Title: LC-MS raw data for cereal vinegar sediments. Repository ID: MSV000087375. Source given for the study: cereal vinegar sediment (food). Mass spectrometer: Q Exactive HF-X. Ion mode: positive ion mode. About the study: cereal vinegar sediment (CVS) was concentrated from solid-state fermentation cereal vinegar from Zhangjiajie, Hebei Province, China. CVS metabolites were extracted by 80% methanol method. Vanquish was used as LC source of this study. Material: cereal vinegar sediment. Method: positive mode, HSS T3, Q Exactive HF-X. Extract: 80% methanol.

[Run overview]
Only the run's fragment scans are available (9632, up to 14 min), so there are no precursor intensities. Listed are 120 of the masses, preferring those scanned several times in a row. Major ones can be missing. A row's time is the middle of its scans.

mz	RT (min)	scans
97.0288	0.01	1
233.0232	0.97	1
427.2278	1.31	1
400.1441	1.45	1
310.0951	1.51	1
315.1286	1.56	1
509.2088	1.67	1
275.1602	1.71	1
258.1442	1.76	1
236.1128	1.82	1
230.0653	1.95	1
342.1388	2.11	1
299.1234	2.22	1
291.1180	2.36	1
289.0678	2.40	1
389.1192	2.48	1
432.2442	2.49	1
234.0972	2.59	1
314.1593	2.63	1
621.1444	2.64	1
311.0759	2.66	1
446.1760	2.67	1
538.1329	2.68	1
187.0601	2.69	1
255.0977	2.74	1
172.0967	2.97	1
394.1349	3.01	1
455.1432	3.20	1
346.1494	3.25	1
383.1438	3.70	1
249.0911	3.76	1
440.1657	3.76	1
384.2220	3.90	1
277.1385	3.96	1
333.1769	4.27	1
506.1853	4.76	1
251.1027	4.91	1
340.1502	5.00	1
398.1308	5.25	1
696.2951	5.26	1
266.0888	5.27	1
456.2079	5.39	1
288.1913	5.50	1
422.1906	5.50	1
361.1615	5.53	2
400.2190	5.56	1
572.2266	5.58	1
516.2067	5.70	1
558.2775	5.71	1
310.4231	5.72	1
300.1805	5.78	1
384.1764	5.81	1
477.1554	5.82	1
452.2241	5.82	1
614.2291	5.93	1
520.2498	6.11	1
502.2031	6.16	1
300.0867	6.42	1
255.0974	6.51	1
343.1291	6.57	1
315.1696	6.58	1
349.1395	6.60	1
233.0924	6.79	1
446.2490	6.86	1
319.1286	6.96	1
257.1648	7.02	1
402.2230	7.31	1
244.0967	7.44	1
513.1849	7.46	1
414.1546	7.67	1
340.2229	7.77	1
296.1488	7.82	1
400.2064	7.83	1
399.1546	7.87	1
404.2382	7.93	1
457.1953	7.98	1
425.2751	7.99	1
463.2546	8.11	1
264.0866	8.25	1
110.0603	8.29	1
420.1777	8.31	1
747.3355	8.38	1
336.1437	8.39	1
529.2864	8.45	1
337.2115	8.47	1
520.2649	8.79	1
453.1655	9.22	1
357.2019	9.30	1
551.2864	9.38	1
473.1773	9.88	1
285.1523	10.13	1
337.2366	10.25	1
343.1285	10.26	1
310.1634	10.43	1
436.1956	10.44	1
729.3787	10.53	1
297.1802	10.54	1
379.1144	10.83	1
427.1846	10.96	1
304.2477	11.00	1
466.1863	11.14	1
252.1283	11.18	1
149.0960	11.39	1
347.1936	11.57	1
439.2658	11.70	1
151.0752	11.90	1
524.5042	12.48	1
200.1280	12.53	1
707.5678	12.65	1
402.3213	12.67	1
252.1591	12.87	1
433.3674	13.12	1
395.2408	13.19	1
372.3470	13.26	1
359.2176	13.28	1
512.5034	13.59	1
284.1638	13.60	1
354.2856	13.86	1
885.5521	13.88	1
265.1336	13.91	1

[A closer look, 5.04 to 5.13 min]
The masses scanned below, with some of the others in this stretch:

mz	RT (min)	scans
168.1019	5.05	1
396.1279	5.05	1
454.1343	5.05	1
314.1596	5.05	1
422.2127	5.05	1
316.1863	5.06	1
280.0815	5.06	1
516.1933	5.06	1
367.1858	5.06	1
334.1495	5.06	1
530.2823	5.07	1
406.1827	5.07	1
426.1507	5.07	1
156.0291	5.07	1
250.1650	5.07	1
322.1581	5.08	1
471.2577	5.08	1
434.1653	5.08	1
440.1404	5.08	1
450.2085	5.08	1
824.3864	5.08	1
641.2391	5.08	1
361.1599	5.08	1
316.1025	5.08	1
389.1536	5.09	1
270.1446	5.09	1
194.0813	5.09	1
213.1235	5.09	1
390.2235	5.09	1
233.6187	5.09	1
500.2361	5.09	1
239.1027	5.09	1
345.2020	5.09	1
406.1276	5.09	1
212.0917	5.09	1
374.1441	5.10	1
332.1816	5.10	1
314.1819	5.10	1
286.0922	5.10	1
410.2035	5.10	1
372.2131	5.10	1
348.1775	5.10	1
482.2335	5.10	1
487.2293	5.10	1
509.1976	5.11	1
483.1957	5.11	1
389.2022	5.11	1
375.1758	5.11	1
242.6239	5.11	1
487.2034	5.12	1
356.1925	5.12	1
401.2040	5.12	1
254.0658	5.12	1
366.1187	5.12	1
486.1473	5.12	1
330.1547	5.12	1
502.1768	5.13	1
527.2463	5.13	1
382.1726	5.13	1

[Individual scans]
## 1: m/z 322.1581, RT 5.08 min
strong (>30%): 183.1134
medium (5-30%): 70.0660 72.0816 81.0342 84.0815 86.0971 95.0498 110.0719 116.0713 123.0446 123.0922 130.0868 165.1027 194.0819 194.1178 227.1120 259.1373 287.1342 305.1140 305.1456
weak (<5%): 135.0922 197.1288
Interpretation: Fragments with one fitting formula: 165.1027 C9H13N2O+, 130.0868 C6H12NO2+, 123.0922 C7H11N2+, 123.0446 C7H7O2+, 116.0713 C5H10NO2+, 110.0719 C5H8N3+, 95.0498 C6H7O+, 86.0971 C5H12N+, 84.0815 C5H10N+, 81.0342 C5H5O+, 72.0816 C4H10N+, 70.0660 C4H8N+. Formula candidates: C16H24N3O2S+ 0.38.

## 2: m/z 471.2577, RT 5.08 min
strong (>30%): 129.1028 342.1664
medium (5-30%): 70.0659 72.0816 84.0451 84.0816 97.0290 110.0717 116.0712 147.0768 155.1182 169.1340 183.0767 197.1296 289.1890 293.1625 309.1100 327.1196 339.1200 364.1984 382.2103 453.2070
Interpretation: Fragments with one fitting formula: 169.1340 C9H17N2O+, 155.1182 C8H15N2O+, 147.0768 C5H11N2O3+, 129.1028 C6H13N2O+, 116.0712 C5H10NO2+, 110.0717 C5H8N3+, 97.0290 C5H5O2+, 84.0816 C5H10N+, 84.0451 C4H6NO+, 72.0816 C4H10N+, 70.0659 C4H8N+. Often a marker: 84.0816 (lysine or pipecolate immonium), 70.0659 (proline immonium); isomers are possible.

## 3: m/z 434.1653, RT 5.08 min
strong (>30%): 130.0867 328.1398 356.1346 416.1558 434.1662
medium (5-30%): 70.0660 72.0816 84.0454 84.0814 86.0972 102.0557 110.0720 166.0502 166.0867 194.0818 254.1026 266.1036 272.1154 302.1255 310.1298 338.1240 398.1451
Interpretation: Precursor ion composition C18H28NO11+; no structure assigned.
Peak formulas, by exact mass: 434.1662 = C18H28NO11+ precursor; 416.1558 = C18H26NO10+ (H2O lost); 398.1451 = C18H24NO9+ (2 H2O lost); 356.1346 = C16H22NO8+ (C2H6O3 lost); 338.1240 = C16H20NO7+; 328.1398 = C15H22NO7+; 310.1298 = C15H20NO6+; 302.1255 = C13H20NO7+; 266.1036 = C13H16NO5+; 254.1026 = C12H16NO5+; 194.0818 = C10H12NO3+; 166.0867 = C9H12NO2+; 166.0502 = C8H8NO3+; 130.0867 = C6H12NO2+; 102.0557 = C4H8NO2+; 86.0972 = C5H12N+; 84.0814 = C5H10N+; 84.0454 = C4H6NO+; 72.0816 = C4H10N+; 70.0660 = C4H8N+

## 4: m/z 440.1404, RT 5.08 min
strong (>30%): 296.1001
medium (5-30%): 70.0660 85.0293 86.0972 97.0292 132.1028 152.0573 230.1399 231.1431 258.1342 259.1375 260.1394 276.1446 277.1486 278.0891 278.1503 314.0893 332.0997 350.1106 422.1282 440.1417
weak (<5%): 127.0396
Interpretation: Ion formula probably C17H22N5O9+. Confidence 0.75.
Peak formulas, by exact mass: 440.1417 = C17H22N5O9+ precursor; 350.1106 = C14H16N5O6+ (C3H6O3 lost); 296.1001 = C11H14N5O5+; 278.1503 = C14H20N3O3+; 278.0891 = C11H12N5O4+; 152.0573 = C5H6N5O+; 132.1028 = C6H14NO2+; 127.0396 = C6H7O3+; 97.0292 = C5H5O2+; 86.0972 = C5H12N+; 85.0293 = C4H5O2+; 70.0660 = C4H8N+

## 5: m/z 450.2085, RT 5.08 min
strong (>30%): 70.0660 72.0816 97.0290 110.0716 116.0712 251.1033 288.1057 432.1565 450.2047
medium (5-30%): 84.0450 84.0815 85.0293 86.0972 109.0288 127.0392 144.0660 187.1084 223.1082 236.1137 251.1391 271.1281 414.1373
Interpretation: Fragments with one fitting formula: 144.0660 C6H10NO3+, 127.0392 C6H7O3+, 116.0712 C5H10NO2+, 110.0716 C5H8N3+, 109.0288 C6H5O2+, 97.0290 C5H5O2+, 86.0972 C5H12N+, 85.0293 C4H5O2+, 84.0815 C5H10N+, 84.0450 C4H6NO+, 72.0816 C4H10N+, 70.0660 C4H8N+. Often a marker: 110.0716 (histidine immonium), 86.0972 (leucine or isoleucine immonium), 84.0815 (lysine or pipecolate immonium); isomers are possible. Formula candidates: C18H32N3O10+ 0.12.

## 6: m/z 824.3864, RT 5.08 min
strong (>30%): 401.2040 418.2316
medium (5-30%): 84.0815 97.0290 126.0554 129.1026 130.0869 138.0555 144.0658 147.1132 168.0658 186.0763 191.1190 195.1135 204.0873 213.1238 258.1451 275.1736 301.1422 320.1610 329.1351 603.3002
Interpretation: Ion C33H58N7O17+, likely [M+H]+ of C33H57N7O17; structure open. Confidence 0.97. Class: Saccharolipids.
Peak formulas, by exact mass: 301.1422 = C14H17N6O2+; 275.1736 = C11H23N4O4+; 258.1451 = C11H20N3O4+; 213.1238 = C10H17N2O3+; 204.0873 = C8H14NO5+; 195.1135 = C10H15N2O2+; 191.1190 = C11H15N2O+; 186.0763 = C8H12NO4+; 168.0658 = C8H10NO3+; 147.1132 = C6H15N2O2+; 144.0658 = C6H10NO3+; 138.0555 = C7H8NO2+; 130.0869 = C6H12NO2+; 129.1026 = C6H13N2O+; 126.0554 = C6H8NO2+; 97.0290 = C5H5O2+; 84.0815 = C5H10N+
Chance of each structure for C33H57N7O17 [M+H]+: (NAG)(NAM)-AqK, CC(=O)NC1C(OC2C(CO)OC(O)C(NC(C)=O)C2OC(C)C(=O)NC(C)C(=O)NC(CCC(=O)NC(CCCCN)C(=O)O)C(N)=O)OC(CO)C(O)C1O (in silico), p=0.10; CC(=O)NC1C(O)OC(CO)C(OC2OC(CO)C(O)C(OC(C)C(=O)NC(C)C(=O)NC(CCC(=O)NC(CCCCN)C(=O)O)C(N)=O)C2NC(C)=O)C1O, p=0.06; none of these, p=0.84

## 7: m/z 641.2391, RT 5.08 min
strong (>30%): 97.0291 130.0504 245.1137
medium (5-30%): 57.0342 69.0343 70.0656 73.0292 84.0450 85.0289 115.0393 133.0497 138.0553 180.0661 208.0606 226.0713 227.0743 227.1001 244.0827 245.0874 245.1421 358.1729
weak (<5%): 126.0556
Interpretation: Fragments with one fitting formula: 138.0553 C7H8NO2+, 130.0504 C5H8NO3+, 115.0393 C5H7O3+, 97.0291 C5H5O2+, 85.0289 C4H5O2+, 84.0450 C4H6NO+, 73.0292 C3H5O2+, 70.0656 C4H8N+, 69.0343 C4H5O+, 57.0342 C3H5O+. Formula candidates: C38H33N4O6+ 0.09.

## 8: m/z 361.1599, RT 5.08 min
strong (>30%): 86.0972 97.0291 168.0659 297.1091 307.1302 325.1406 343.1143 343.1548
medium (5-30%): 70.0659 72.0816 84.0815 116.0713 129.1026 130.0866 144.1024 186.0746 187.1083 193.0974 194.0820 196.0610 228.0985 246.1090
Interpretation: Neutral losses: 2 H2O to 325.1406, 3 H2O to 307.1302. Fragments with one fitting formula: 168.0659 C8H10NO3+, 144.1024 C7H14NO2+, 130.0866 C6H12NO2+, 129.1026 C6H13N2O+, 116.0713 C5H10NO2+, 97.0291 C5H5O2+, 86.0972 C5H12N+, 84.0815 C5H10N+, 72.0816 C4H10N+, 70.0659 C4H8N+. Often a marker: 86.0972 (leucine or isoleucine immonium), 84.0815 (lysine or pipecolate immonium), 70.0659 (proline immonium); isomers are possible.

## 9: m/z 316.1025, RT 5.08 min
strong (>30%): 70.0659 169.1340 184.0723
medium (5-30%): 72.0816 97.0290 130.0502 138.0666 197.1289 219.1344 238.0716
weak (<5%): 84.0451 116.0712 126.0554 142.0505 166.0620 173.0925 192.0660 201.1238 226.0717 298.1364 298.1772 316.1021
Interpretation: Fragments with one fitting formula: 138.0666 C6H8N3O+, 130.0502 C5H8NO3+, 97.0290 C5H5O2+, 72.0816 C4H10N+, 70.0659 C4H8N+. Often a marker: 70.0659 (proline immonium); isomers are possible.

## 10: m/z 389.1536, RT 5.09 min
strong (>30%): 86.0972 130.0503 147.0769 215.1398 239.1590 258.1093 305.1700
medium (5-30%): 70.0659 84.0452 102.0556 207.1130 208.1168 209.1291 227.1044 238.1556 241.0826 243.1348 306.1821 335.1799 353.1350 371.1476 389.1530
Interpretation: Neutral losses: 2 H2O to 353.1350. Fragments with one fitting formula: 147.0769 C5H11N2O3+, 130.0503 C5H8NO3+, 102.0556 C4H8NO2+, 86.0972 C5H12N+, 84.0452 C4H6NO+, 70.0659 C4H8N+. Often a marker: 86.0972 (leucine or isoleucine immonium), 84.0452 (glutamate or glutamine fragment); isomers are possible.

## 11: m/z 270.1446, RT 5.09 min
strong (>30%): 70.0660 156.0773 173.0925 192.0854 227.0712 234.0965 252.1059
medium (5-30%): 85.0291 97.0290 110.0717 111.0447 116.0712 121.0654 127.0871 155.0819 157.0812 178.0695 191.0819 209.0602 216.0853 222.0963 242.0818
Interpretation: Ion formula probably C12H20N3O4+. May be an in-source fragment.

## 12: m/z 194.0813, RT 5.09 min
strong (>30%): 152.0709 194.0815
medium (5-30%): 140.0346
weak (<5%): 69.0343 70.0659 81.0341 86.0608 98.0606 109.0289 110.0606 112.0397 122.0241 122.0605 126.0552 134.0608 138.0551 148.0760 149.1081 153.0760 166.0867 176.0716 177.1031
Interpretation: The ion is C10H12NO3+. Confidence 1.00.
Peak formulas, by exact mass: 194.0815 = C10H12NO3+ precursor; 176.0716 = C10H10NO2+ (H2O lost); 166.0867 = C9H12NO2+ (CO lost); 152.0709 = C8H10NO2+ (C2H2O lost); 148.0760 = C9H10NO+ (CH2O2 lost); 140.0346 = C6H6NO3+ (C4H6 lost); 134.0608 = C8H8NO+ (C2H4O2 lost); 110.0606 = C6H8NO+ (C4H4O2 lost); 109.0289 = C6H5O2+ (C4H7NO lost); 98.0606 = C5H8NO+ (C5H4O2 lost); 86.0608 = C4H8NO+; 69.0343 = C4H5O+

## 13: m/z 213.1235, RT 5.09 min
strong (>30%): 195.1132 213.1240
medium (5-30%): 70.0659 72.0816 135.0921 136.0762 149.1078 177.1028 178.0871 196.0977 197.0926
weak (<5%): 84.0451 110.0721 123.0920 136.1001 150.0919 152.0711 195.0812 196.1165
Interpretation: The ion is C10H17N2O3+. Confidence 1.00.
Peak formulas, by exact mass: 213.1240 = C10H17N2O3+ precursor; 197.0926 = C9H13N2O3+ (CH4 lost); 196.0977 = C10H14NO3+ (NH3 lost); 195.1132 = C10H15N2O2+ (H2O lost); 178.0871 = C10H12NO2+ (H2O + NH3 lost); 177.1028 = C10H13N2O+ (2 H2O lost); 149.1078 = C9H13N2+ (CH2O2 + H2O lost); 136.0762 = C8H10NO+ (C2H7NO2 lost); 135.0921 = C8H11N2+ (C2H6O3 lost); 72.0816 = C4H10N+; 70.0659 = C4H8N+

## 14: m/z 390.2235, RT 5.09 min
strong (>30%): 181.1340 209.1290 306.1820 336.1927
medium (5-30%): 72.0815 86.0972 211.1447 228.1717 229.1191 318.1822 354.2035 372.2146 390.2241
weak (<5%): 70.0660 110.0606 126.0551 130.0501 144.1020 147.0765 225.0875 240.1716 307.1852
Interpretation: Ion C17H32N3O7+, likely [M+H]+ of C17H31N3O7; structure open. Confidence 0.86.
Peak formulas, by exact mass: 390.2241 = C17H32N3O7+ precursor; 372.2146 = C17H30N3O6+ (H2O lost); 354.2035 = C17H28N3O5+ (2 H2O lost); 336.1927 = C17H26N3O4+ (3 H2O lost); 318.1822 = C17H24N3O3+; 306.1820 = C16H24N3O3+; 229.1191 = C10H17N2O4+; 228.1717 = C11H22N3O2+; 211.1447 = C11H19N2O2+; 209.1290 = C11H17N2O2+; 181.1340 = C10H17N2O+; 147.0765 = C5H11N2O3+; 110.0606 = C6H8NO+; 86.0972 = C5H12N+; 72.0815 = C4H10N+

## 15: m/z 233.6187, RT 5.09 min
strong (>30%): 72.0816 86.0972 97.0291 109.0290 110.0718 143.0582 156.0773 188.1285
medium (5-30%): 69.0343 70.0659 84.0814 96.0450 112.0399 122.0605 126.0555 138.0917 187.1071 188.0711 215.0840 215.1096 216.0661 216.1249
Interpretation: Not annotated.

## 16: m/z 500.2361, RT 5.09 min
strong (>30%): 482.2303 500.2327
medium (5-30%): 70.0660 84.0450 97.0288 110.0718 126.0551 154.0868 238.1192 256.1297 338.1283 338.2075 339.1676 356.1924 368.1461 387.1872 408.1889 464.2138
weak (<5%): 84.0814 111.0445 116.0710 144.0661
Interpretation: Fragments with one fitting formula: 154.0868 C8H12NO2+, 144.0661 C6H10NO3+, 126.0551 C6H8NO2+, 116.0710 C5H10NO2+, 111.0445 C6H7O2+, 110.0718 C5H8N3+, 97.0288 C5H5O2+, 84.0814 C5H10N+, 84.0450 C4H6NO+.

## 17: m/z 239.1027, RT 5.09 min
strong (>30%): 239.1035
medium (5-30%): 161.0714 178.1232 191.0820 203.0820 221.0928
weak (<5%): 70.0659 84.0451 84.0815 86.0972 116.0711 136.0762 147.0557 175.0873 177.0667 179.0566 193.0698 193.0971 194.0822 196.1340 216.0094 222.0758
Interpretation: The ion is C11H15N2O4+. Confidence 0.99.
Peak formulas, by exact mass: 239.1035 = C11H15N2O4+ precursor; 221.0928 = C11H13N2O3+ (H2O lost); 203.0820 = C11H11N2O2+ (2 H2O lost); 194.0822 = C10H12NO3+ (CH3NO lost); 193.0971 = C10H13N2O2+ (CH2O2 lost); 191.0820 = C10H11N2O2+ (CH4O2 lost); 177.0667 = C9H9N2O2+ (C2H6O2 lost); 175.0873 = C10H11N2O+ (CH2O2 + H2O lost); 161.0714 = C9H9N2O+ (C2H6O3 lost); 147.0557 = C8H7N2O+ (C3H8O3 lost); 136.0762 = C8H10NO+; 116.0711 = C5H10NO2+; 86.0972 = C5H12N+; 84.0815 = C5H10N+; 84.0451 = C4H6NO+; 70.0659 = C4H8N+

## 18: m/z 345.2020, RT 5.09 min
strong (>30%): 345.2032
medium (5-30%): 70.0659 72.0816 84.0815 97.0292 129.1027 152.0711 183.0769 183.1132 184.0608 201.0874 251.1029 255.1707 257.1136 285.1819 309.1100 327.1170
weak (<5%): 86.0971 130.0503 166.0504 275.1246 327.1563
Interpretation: Neutral losses: C2H4O2 to 285.1819. Fragments with one fitting formula: 152.0711 C8H10NO2+, 130.0503 C5H8NO3+, 129.1027 C6H13N2O+, 97.0292 C5H5O2+, 86.0971 C5H12N+, 84.0815 C5H10N+, 72.0816 C4H10N+, 70.0659 C4H8N+. Often a marker: 86.0971 (leucine or isoleucine immonium), 84.0815 (lysine or pipecolate immonium), 70.0659 (proline immonium); isomers are possible.

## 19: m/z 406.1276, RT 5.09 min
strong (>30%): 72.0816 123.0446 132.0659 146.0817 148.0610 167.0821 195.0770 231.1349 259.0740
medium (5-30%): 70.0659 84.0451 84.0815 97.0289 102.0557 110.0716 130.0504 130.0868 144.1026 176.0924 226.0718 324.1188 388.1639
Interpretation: Ion C15H24N3O8S+, likely [M+H]+ of C15H23N3O8S; structure open. Confidence 0.74.
Peak formulas, by exact mass: 231.1349 = C10H19N2O4+; 226.0718 = C10H12NO5+; 195.0770 = C9H11N2O3+; 176.0924 = C7H14NO4+; 167.0821 = C8H11N2O2+; 148.0610 = C5H10NO4+; 146.0817 = C6H12NO3+; 144.1026 = C7H14NO2+; 132.0659 = C5H10NO3+; 130.0868 = C6H12NO2+; 130.0504 = C5H8NO3+; 123.0446 = C7H7O2+; 110.0716 = C5H8N3+; 102.0557 = C4H8NO2+; 97.0289 = C5H5O2+; 84.0815 = C5H10N+; 84.0451 = C4H6NO+; 72.0816 = C4H10N+; 70.0659 = C4H8N+

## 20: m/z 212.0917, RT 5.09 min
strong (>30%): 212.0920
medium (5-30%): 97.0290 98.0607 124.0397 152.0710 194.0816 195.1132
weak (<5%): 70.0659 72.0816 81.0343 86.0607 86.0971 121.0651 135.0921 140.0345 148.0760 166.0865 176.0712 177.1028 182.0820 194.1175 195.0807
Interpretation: Ion C10H14NO4+, likely [M+H]+ of C10H13NO4; structure open. Confidence 0.86.
Peak formulas, by exact mass: 212.0920 = C10H14NO4+ precursor; 194.0816 = C10H12NO3+ (H2O lost); 182.0820 = C9H12NO3+ (CH2O lost); 176.0712 = C10H10NO2+ (2 H2O lost); 166.0865 = C9H12NO2+ (CH2O2 lost); 152.0710 = C8H10NO2+ (C2H4O2 lost); 148.0760 = C9H10NO+ (CH2O2 + H2O lost); 140.0345 = C6H6NO3+ (C4H8O lost); 124.0397 = C6H6NO2+ (C4H8O2 lost); 121.0651 = C8H9O+ (C2H5NO3 lost); 98.0607 = C5H8NO+; 97.0290 = C5H5O2+; 86.0607 = C4H8NO+; 81.0343 = C5H5O+; 72.0816 = C4H10N+; 70.0659 = C4H8N+

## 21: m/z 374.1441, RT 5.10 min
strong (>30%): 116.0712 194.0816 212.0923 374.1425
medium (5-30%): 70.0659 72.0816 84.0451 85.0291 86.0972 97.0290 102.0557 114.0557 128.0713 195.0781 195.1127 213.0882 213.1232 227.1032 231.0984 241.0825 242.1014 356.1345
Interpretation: Ion C16H24NO9+, likely [M+H]+ of C16H23NO9; structure open. Confidence 0.86.
Peak formulas, by exact mass: 374.1425 = C16H24NO9+ precursor; 356.1345 = C16H22NO8+ (H2O lost); 212.0923 = C10H14NO4+; 194.0816 = C10H12NO3+; 128.0713 = C6H10NO2+; 116.0712 = C5H10NO2+; 114.0557 = C5H8NO2+; 102.0557 = C4H8NO2+; 97.0290 = C5H5O2+; 86.0972 = C5H12N+; 85.0291 = C4H5O2+; 84.0451 = C4H6NO+; 72.0816 = C4H10N+; 70.0659 = C4H8N+

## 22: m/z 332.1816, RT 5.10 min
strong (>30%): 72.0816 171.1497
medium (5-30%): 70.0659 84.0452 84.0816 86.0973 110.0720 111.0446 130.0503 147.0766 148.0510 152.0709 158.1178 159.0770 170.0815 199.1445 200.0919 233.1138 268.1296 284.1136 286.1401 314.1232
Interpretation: Ion C14H26N3O6+, likely [M+H]+ of C14H25N3O6; structure open. Confidence 1.00.
Peak formulas, by exact mass: 286.1401 = C12H20N3O5+ (C2H6O lost); 268.1296 = C12H18N3O4+; 233.1138 = C9H17N2O5+ (C5H9NO lost); 200.0919 = C9H14NO4+; 199.1445 = C10H19N2O2+; 171.1497 = C9H19N2O+; 170.0815 = C8H12NO3+; 159.0770 = C6H11N2O3+; 158.1178 = C8H16NO2+; 152.0709 = C8H10NO2+; 148.0510 = C7H6N3O+; 147.0766 = C5H11N2O3+; 130.0503 = C5H8NO3+; 111.0446 = C6H7O2+; 110.0720 = C5H8N3+; 86.0973 = C5H12N+; 84.0816 = C5H10N+; 84.0452 = C4H6NO+; 72.0816 = C4H10N+; 70.0659 = C4H8N+

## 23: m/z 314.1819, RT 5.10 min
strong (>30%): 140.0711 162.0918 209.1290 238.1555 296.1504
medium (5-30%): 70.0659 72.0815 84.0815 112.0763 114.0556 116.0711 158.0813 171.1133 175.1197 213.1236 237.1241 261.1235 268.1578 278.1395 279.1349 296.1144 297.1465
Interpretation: Fragments with one fitting formula: 171.1133 C8H15N2O2+, 114.0556 C5H8NO2+, 112.0763 C6H10NO+, 84.0815 C5H10N+, 72.0815 C4H10N+, 70.0659 C4H8N+. Often a marker: 70.0659 (proline immonium); isomers are possible.

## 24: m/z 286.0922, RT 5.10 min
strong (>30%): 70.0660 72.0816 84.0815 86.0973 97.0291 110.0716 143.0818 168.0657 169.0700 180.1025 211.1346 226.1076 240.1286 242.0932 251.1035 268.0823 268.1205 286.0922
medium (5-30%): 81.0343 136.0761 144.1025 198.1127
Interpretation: Ion formula probably C12H16NO7+. Confidence 0.68.
Peak formulas, by exact mass: 286.0922 = C12H16NO7+ precursor; 268.0823 = C12H14NO6+ (H2O lost); 198.1127 = C10H16NO3+ (C2O4 lost); 180.1025 = C10H14NO2+; 168.0657 = C8H10NO3+; 136.0761 = C8H10NO+; 97.0291 = C5H5O2+; 86.0973 = C5H12N+; 84.0815 = C5H10N+; 81.0343 = C5H5O+; 72.0816 = C4H10N+; 70.0660 = C4H8N+

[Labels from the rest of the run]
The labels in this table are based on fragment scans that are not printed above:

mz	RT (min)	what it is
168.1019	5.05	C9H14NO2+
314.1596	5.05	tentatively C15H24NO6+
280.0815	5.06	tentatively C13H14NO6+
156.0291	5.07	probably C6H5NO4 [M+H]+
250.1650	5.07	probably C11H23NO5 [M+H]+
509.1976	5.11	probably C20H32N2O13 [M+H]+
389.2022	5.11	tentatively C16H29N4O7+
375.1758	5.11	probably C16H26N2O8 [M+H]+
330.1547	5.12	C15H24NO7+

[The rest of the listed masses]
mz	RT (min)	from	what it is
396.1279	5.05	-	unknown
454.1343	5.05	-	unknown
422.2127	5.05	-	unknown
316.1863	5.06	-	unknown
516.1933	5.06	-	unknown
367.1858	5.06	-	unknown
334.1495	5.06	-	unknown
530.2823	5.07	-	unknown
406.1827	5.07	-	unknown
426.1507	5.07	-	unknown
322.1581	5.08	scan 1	unknown
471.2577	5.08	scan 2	unknown
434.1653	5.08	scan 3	C18H28NO11+
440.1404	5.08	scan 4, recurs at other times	tentatively C17H22N5O9+ (perhaps background, or a peak's tail)
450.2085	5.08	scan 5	unknown
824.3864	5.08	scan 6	probably C33H57N7O17 [M+H]+
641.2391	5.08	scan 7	unknown
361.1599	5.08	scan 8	unknown
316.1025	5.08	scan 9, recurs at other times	unknown (perhaps background, or a peak's tail)
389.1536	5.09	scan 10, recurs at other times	unknown (perhaps background, or a peak's tail)
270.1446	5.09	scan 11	tentatively C12H20N3O4+
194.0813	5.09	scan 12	C10H12NO3+
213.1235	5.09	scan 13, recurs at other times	C10H17N2O3+ (perhaps background, or a peak's tail)
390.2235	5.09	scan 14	probably C17H31N3O7 [M+H]+
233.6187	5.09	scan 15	unknown
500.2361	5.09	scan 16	unknown
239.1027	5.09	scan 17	C11H15N2O4+
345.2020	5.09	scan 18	unknown
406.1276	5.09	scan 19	probably C15H23N3O8S [M+H]+
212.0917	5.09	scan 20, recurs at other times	probably C10H13NO4 [M+H]+ (perhaps background, or a peak's tail)
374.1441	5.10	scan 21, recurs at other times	probably C16H23NO9 [M+H]+ (perhaps background, or a peak's tail)
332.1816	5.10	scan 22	probably C14H25N3O6 [M+H]+
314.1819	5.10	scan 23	unknown
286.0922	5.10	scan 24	tentatively C12H16NO7+
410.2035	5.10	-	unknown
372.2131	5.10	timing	probably [M+H-H2O]+ of the molecule that gives 390.2235 (C17H31N3O7)
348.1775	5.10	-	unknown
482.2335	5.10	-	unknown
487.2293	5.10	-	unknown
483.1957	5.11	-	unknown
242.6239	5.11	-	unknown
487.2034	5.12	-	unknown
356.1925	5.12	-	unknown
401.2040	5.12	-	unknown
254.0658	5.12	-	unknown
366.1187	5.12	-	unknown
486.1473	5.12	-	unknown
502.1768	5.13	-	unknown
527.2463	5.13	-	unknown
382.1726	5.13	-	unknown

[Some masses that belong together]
- At 5.09 min, 2 masses probably come from one molecule, C17H31N3O7: 390.2235 [M+H]+ and 372.2131 [M+H-H2O]+.